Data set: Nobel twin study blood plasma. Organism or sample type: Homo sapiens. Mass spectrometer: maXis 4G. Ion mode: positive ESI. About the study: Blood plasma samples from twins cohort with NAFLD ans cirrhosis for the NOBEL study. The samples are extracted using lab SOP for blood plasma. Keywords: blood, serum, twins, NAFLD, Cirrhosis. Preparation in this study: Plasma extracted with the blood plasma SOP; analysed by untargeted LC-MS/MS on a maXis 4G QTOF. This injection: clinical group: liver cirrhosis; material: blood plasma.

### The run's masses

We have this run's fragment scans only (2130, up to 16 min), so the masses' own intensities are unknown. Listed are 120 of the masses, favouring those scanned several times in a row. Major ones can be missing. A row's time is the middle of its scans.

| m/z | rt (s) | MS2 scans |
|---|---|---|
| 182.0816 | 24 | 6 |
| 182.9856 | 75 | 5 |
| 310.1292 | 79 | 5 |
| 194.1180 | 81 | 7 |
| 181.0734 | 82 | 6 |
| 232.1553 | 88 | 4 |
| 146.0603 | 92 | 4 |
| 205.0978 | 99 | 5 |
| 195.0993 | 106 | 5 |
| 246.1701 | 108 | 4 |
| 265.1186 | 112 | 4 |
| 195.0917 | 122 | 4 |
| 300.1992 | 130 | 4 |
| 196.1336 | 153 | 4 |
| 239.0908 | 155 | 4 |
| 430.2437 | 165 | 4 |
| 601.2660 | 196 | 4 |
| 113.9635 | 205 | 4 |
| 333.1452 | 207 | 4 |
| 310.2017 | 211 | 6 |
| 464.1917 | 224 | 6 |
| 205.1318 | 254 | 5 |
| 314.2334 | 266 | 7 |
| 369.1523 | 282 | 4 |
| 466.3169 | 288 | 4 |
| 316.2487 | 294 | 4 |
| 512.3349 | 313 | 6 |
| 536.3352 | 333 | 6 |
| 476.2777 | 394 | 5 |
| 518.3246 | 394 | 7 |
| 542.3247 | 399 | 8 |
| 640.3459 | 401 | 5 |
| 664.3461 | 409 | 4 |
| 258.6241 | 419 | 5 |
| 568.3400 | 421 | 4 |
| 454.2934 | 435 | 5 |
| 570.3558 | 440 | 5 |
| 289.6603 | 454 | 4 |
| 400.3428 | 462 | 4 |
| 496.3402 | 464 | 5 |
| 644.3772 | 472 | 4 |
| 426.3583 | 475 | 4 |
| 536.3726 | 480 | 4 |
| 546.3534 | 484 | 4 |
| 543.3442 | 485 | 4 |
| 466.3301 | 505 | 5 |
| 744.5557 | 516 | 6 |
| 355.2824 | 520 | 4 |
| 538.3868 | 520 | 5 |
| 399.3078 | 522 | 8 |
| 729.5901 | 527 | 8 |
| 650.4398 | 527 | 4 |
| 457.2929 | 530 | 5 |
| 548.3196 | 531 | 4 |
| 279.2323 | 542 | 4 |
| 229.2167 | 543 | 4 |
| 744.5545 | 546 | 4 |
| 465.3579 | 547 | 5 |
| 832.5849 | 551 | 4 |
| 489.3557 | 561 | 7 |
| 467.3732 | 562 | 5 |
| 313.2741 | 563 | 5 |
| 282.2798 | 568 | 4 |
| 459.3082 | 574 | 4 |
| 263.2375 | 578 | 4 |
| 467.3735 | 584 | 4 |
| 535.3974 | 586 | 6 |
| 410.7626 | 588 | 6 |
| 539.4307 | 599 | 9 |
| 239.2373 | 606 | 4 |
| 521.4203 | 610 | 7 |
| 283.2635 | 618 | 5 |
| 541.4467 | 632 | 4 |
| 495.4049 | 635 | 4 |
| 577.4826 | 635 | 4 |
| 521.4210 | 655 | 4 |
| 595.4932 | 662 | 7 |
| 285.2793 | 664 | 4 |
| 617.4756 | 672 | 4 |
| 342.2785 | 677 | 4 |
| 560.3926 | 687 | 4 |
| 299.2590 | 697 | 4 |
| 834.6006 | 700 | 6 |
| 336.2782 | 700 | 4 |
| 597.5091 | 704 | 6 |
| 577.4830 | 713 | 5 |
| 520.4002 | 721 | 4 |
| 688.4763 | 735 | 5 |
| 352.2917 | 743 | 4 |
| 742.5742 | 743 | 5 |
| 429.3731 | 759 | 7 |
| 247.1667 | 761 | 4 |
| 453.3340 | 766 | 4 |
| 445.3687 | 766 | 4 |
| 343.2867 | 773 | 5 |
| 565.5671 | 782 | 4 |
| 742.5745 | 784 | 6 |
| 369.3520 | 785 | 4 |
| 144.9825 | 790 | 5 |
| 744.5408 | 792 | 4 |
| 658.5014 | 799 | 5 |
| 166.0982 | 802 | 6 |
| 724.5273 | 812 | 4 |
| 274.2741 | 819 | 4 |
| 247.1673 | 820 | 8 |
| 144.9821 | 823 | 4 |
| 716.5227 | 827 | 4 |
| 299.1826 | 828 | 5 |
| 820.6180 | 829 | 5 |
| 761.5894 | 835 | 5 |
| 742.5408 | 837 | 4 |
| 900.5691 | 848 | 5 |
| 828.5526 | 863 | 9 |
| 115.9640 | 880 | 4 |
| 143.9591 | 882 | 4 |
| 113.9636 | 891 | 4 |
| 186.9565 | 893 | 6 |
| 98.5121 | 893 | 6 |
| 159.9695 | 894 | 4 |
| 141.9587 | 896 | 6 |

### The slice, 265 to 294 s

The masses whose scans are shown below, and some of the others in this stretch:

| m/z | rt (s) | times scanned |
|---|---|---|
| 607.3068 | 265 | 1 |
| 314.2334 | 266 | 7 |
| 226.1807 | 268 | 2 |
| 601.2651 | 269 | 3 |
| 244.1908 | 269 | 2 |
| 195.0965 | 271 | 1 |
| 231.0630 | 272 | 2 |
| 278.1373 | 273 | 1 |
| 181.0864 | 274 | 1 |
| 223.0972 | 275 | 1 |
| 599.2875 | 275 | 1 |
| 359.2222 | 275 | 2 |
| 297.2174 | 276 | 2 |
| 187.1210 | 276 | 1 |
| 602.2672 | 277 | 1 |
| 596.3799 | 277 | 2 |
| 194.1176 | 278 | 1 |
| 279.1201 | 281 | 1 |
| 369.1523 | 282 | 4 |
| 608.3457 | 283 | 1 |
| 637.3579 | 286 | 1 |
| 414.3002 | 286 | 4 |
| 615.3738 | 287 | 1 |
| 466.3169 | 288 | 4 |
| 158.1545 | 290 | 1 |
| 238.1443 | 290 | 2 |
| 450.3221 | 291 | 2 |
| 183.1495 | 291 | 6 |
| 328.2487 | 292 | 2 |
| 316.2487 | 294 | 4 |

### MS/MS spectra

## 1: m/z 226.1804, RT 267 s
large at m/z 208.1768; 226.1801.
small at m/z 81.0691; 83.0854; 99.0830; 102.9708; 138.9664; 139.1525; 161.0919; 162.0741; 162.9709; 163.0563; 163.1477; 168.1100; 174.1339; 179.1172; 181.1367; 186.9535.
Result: Ion formula probably C13H24NO2+.

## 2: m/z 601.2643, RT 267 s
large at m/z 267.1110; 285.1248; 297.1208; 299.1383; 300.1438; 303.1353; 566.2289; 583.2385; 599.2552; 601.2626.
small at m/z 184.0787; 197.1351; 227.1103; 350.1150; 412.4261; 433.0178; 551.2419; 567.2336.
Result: Ion C33H37N4O7+, likely [M+H]+ of C33H36N4O7; structure open. This scan alone may not settle the call. Estimated probability 0.72.
Assigned peaks: m/z 267.1110 C13H17NO5+•; m/z 285.1248 C16H17N2O3+; m/z 299.1383 C17H19N2O3+; m/z 303.1353 C16H19N2O4+; m/z 566.2289 C33H32N3O6+

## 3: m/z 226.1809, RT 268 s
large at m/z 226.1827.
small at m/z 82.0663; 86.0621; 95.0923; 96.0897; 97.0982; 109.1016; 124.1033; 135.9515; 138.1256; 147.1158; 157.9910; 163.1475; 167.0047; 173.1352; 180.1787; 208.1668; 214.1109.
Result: Fragments with one fitting formula: 163.1475 C12H19+, 109.1016 C8H13+. No confident formula. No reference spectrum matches.

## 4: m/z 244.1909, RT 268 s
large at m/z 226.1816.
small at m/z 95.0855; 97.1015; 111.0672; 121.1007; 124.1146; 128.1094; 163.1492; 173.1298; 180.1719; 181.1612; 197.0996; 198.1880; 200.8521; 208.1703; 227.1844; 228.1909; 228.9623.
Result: Ion formula C13H26NO3+; adduct and structure open. This scan alone may not settle the call.

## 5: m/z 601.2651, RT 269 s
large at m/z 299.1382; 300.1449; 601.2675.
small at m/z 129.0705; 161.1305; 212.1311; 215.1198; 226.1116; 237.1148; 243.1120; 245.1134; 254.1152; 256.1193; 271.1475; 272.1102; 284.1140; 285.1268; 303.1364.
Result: Ion formula probably C33H37N4O7+. Estimated probability 0.79.
Assigned peaks: m/z 243.1120 C14H15N2O2+; m/z 256.1193 C12H18NO5+; m/z 271.1475 C21H19+; m/z 284.1140 C13H18NO6+; m/z 285.1268 C21H17O+; m/z 299.1382 C17H19N2O3+; m/z 300.1449 C14H22NO6+; m/z 303.1364 C19H17N3O+•; m/z 601.2675 C33H37N4O7+ precursor

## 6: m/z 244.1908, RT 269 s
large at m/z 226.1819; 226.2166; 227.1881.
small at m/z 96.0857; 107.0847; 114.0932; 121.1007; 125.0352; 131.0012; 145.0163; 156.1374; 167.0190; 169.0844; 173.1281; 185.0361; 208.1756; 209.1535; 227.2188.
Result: Ion formula C13H26NO3+; adduct and structure open.

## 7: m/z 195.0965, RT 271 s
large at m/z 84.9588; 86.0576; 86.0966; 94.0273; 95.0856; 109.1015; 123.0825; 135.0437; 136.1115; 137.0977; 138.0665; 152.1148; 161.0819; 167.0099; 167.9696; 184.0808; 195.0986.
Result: Fragments with one fitting formula: 109.1015 C8H13+, 95.0856 C7H11+. No confident formula. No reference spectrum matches.

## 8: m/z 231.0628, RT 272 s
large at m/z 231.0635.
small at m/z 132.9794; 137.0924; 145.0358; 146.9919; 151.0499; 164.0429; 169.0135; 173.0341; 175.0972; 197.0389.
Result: Ion formula probably C11H12NaO4+. This ion alone may not settle the call.

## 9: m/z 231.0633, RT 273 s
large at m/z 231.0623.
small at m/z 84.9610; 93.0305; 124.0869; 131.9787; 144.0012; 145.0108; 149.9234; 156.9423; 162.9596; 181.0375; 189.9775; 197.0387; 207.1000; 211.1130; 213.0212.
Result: Ion formula probably C11H12NaO4+. This ion alone may not settle the call.

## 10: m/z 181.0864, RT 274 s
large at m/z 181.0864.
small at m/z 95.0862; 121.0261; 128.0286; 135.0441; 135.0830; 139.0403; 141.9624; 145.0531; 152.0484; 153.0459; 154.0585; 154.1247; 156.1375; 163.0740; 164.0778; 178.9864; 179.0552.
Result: Ion formula probably C10H13O3+.

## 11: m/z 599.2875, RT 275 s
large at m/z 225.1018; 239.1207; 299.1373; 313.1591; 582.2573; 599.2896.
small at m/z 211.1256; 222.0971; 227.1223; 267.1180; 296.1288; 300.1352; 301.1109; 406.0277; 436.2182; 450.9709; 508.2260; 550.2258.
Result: Ion formula probably C34H39N4O6+. Estimated probability 0.57.
Assigned peaks: m/z 222.0971 C8H16NO6+; m/z 225.1018 C14H13N2O+; m/z 267.1180 C21H15+; m/z 296.1288 C18H18NO3+; m/z 299.1373 C14H21NO6+•; m/z 300.1352 C16H18N3O3+; m/z 301.1109 C20H15NO2+•; m/z 313.1591 C23H21O+; m/z 582.2573 C34H36N3O6+; m/z 599.2896 C34H39N4O6+ precursor

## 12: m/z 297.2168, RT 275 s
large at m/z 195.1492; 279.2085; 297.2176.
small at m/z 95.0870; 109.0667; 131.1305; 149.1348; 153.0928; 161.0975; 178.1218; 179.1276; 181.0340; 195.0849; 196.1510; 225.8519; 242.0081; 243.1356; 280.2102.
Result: Ion formula probably C16H29N2O3+. Estimated probability 0.55.
Assigned peaks: m/z 178.1218 C11H16NO+; m/z 195.1492 C11H19N2O+; m/z 297.2176 C16H29N2O3+ precursor

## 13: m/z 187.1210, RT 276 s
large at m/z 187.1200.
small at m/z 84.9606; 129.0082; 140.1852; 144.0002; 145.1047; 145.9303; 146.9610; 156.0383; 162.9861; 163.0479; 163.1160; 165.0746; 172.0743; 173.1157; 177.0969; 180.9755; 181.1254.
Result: Ion formula C10H16N2Na+; adduct and structure open. This ion alone may not settle the call.

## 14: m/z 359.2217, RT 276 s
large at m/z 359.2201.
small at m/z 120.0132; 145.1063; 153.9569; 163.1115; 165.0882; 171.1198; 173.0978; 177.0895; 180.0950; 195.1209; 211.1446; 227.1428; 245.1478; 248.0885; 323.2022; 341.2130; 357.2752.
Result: Ion formula C22H31O4+; adduct and structure open.

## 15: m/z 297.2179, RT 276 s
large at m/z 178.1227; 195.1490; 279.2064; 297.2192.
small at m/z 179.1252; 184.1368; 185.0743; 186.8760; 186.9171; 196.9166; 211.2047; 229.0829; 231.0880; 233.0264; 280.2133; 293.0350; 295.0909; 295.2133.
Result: Ion formula probably C16H29N2O3+. This scan alone may not settle the call. Estimated probability 0.78.
Assigned peaks: m/z 178.1227 C11H16NO+; m/z 195.1490 C11H19N2O+; m/z 211.2047 C14H27O+; m/z 279.2064 C16H27N2O2+

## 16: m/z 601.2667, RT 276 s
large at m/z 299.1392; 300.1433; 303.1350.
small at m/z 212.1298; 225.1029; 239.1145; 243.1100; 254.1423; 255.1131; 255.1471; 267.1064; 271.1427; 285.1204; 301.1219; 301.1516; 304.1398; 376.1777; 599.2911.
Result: Ion C33H37N4O7+, likely [M+H]+ of C33H36N4O7; structure open. Estimated probability 0.88.
Assigned peaks: m/z 225.1029 C14H13N2O+; m/z 239.1145 C10H15N4O3+; m/z 255.1131 C15H15N2O2+; m/z 285.1204 C11H17N4O5+; m/z 299.1392 C17H19N2O3+; m/z 301.1219 C21H17O2+; m/z 301.1516 C12H21N4O5+; m/z 303.1350 C16H19N2O4+

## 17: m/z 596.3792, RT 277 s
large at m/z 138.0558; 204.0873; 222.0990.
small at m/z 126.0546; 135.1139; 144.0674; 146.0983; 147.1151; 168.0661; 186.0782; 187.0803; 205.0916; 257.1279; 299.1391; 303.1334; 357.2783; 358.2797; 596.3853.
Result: Ion formula probably C32H54NO9+. This scan alone may not settle the call. Estimated probability 0.81.
Chance of each structure for C32H53NO9 [M+H]+: CC(=O)NC1C(OC2CCC3(C)C(C2)CC(O)C2C3CCC3(C)C(C(C)CCC(=O)O)CCC23)OC(CO)C(O)C1O (0.15); CC(=O)NC1C(OC2CCC3(C)C(CCC4C3CC(O)C3(C)C(C(C)CCC(=O)O)CCC43)C2)OC(CO)C(O)C1O (0.05); CC(=O)NC1C(OC2CC3CC(O)CCC3(C)C3CCC4(C)C(C(C)CCC(=O)O)CCC4C23)OC(CO)C(O)C1O (0.05); CC(=O)NC1C(OC2CCC3(C)C(C2)C(O)CC2C4CCC(C(C)CCC(=O)O)C4(C)CCC23)OC(CO)C(O)C1O (0.04); other (0.71)
Assigned peaks: m/z 126.0546 C6H8NO2+; m/z 138.0558 C7H8NO2+; m/z 168.0661 C8H10NO3+; m/z 204.0873 C8H14NO5+; m/z 357.2783 C24H37O2+; m/z 596.3853 C32H54NO9+ precursor

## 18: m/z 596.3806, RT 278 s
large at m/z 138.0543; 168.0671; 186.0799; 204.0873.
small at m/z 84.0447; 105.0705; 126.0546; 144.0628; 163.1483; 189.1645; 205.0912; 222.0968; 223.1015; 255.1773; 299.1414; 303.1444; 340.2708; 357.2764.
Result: Ion C32H54NO9+, likely [M+H]+ of C32H53NO9; structure open. Estimated probability 0.92. Likely class: Steroids and steroid derivatives.
Chance of each structure for C32H53NO9 [M+H]+: CC(=O)NC1C(OC2CC3C4CCC(C(C)CCC(=O)O)C4(C)CCC3C3(C)CCC(O)CC23)OC(CO)C(O)C1O (0.17); CC(=O)NC1C(OC2CCC3(C)C(CCC4C3CC(O)C3(C)C(C(C)CCC(=O)O)CCC43)C2)OC(CO)C(O)C1O (0.17); CC(=O)NC1C(OC2CCC3(C)C(C2)CC(O)C2C3CCC3(C)C(C(C)CCC(=O)O)CCC23)OC(CO)C(O)C1O (0.10); CC(=O)NC1C(OC2CCC3(C)C(C2)C(O)CC2C4CCC(C(C)CCC(=O)O)C4(C)CCC23)OC(CO)C(O)C1O (0.08); CC(=O)NC1C(OC2CC3CC(O)CCC3(C)C3CCC4(C)C(C(C)CCC(=O)O)CCC4C23)OC(CO)C(O)C1O (0.07); other (0.41)
Assigned peaks: m/z 84.0447 C4H6NO+; m/z 105.0705 C8H9+; m/z 126.0546 C6H8NO2+; m/z 138.0543 C7H8NO2+; m/z 163.1483 C12H19+; m/z 189.1645 C14H21+; m/z 204.0873 C8H14NO5+; m/z 222.0968 C8H16NO6+; m/z 303.1444 C14H23O7+

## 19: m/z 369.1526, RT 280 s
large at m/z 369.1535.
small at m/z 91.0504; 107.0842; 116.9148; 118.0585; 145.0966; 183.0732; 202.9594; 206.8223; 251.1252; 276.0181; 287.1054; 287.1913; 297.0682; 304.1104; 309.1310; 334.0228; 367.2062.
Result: Ion formula probably C16H26NaO8+.

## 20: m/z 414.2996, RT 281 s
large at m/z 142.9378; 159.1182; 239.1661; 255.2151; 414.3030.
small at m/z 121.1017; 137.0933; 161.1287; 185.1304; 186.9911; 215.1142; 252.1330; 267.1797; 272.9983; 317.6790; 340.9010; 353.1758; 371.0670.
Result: Ion formula probably C26H40NO3+. This scan alone may not settle the call. Some main peaks are unassigned, so the spectrum may be mixed.

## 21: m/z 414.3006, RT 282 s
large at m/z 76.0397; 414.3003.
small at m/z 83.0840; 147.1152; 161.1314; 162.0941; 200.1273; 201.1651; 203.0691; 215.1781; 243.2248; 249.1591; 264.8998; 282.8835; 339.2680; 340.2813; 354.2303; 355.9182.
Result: Ion formula probably C26H40NO3+.

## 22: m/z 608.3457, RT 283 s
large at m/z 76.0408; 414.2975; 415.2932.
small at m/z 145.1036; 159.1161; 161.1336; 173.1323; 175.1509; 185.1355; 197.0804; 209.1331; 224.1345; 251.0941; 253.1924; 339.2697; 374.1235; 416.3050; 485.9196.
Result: Fragments with one fitting formula: 173.1323 C13H17+, 159.1161 C12H15+. No confident formula. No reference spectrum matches.

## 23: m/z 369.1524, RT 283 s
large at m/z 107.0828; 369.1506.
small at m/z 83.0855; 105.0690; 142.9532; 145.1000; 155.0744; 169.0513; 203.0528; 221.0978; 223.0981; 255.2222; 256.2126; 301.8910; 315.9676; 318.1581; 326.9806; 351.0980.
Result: Ion formula probably C16H26NaO8+.

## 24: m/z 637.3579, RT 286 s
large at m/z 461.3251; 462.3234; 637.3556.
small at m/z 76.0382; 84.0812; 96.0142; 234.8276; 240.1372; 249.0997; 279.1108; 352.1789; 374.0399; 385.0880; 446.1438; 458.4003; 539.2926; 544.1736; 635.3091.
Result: Mass differences fit C6H8O6 to 461.3251. Fragments with one fitting formula: 84.0812 C5H10N+. Often a marker: 84.0812 (lysine or pipecolate immonium); isomers are possible. No confident formula. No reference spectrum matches.

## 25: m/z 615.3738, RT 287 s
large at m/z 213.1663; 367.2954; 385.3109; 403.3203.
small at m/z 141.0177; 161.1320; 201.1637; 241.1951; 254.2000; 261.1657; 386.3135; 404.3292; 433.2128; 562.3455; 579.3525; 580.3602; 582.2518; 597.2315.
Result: Ion C32H55O11+, likely [M+H]+ of C32H54O11; structure open. Estimated probability 0.87.
Assigned peaks: m/z 141.0177 C6H5O4+; m/z 161.1320 C12H17+; m/z 201.1637 C15H21+; m/z 241.1951 C18H25+; m/z 385.3109 C26H41O2+; m/z 403.3203 C26H43O3+; m/z 404.3292 C26H44O3+•; m/z 579.3525 C32H51O9+; m/z 580.3602 C32H52O9+•

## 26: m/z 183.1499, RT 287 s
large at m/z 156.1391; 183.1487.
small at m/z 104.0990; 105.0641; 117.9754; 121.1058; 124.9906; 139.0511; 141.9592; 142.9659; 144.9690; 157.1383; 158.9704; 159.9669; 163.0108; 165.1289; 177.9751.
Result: Ion C10H19N2O+, likely [M+H]+ of C10H18N2O; structure open. This scan alone may not settle the call. Estimated probability 0.91.
Assigned peaks: m/z 156.1391 C9H18NO+; m/z 183.1487 C10H19N2O+ precursor

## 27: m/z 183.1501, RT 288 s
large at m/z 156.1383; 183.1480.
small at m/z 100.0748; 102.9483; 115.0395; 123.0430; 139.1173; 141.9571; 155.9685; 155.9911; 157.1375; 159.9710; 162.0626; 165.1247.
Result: Ion C10H19N2O+, likely [M+H]+ of C10H18N2O; structure open. This scan alone may not settle the call. Estimated probability 0.86.
Assigned peaks: m/z 100.0748 C5H10NO+; m/z 156.1383 C9H18NO+; m/z 183.1480 C10H19N2O+ precursor

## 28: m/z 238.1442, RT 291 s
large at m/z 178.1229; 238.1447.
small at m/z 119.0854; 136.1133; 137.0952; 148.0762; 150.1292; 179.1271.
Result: Ion C13H20NO3+, likely [M+H]+ of C13H19NO3; structure open. Estimated probability 0.86.
Assigned peaks: m/z 148.0762 C9H10NO+; m/z 178.1229 C11H16NO+; m/z 238.1447 C13H20NO3+ precursor

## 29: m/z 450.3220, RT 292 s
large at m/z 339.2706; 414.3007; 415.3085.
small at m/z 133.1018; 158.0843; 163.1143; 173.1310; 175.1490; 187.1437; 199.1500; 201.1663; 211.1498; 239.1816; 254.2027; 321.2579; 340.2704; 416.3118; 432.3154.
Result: Ion formula C26H44NO5+; adduct and structure open. This scan alone may not settle the call. Estimated probability 0.93.
Assigned peaks: m/z 133.1018 C10H13+; m/z 175.1490 C13H19+; m/z 254.2027 C19H26+•; m/z 321.2579 C24H33+; m/z 414.3007 C26H40NO3+; m/z 415.3085 C26H41NO3+•

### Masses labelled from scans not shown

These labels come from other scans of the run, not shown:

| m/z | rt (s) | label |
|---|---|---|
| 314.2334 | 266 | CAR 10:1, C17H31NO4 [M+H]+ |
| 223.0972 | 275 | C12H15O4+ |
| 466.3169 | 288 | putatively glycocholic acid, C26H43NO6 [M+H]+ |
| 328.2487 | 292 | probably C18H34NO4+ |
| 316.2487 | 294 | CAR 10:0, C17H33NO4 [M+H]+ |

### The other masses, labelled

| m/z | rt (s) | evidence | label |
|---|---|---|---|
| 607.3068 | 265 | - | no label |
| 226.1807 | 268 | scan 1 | tentatively C13H24NO2+ |
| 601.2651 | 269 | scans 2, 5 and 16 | probably C33H36N4O7 [M+H]+ |
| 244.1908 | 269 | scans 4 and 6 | probably C13H26NO3+ |
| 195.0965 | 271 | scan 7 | no label |
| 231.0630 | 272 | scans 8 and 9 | tentatively C11H12NaO4+ |
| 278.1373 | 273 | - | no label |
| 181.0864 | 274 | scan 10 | tentatively C10H13O3+ |
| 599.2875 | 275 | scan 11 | tentatively C34H39N4O6+ |
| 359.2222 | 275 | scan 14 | probably C22H31O4+ |
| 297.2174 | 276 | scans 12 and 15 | tentatively C16H29N2O3+ |
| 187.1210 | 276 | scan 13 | probably C10H16N2Na+ |
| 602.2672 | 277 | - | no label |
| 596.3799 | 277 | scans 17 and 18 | probably C32H53NO9 [M+H]+ |
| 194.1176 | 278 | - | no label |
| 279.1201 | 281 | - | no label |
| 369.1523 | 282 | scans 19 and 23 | tentatively C16H26NaO8+ |
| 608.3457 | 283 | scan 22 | no label |
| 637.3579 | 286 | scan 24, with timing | probably [M+Na]+ of the molecule that gives 615.3738 (C32H54O11) |
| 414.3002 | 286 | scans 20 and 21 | tentatively C26H40NO3+ (the spectrum may be mixed) |
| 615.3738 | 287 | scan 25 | probably C32H54O11 [M+H]+ |
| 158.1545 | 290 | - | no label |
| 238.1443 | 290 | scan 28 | probably C13H19NO3 [M+H]+ |
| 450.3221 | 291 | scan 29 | probably C26H44NO5+ |
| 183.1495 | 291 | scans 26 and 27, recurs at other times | probably C10H18N2O [M+H]+ (perhaps background, or a peak's tail) |

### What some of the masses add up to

- At 287 s, 2 masses probably come from one molecule, C32H54O11: 615.3738 [M+H]+ and 637.3579 [M+Na]+.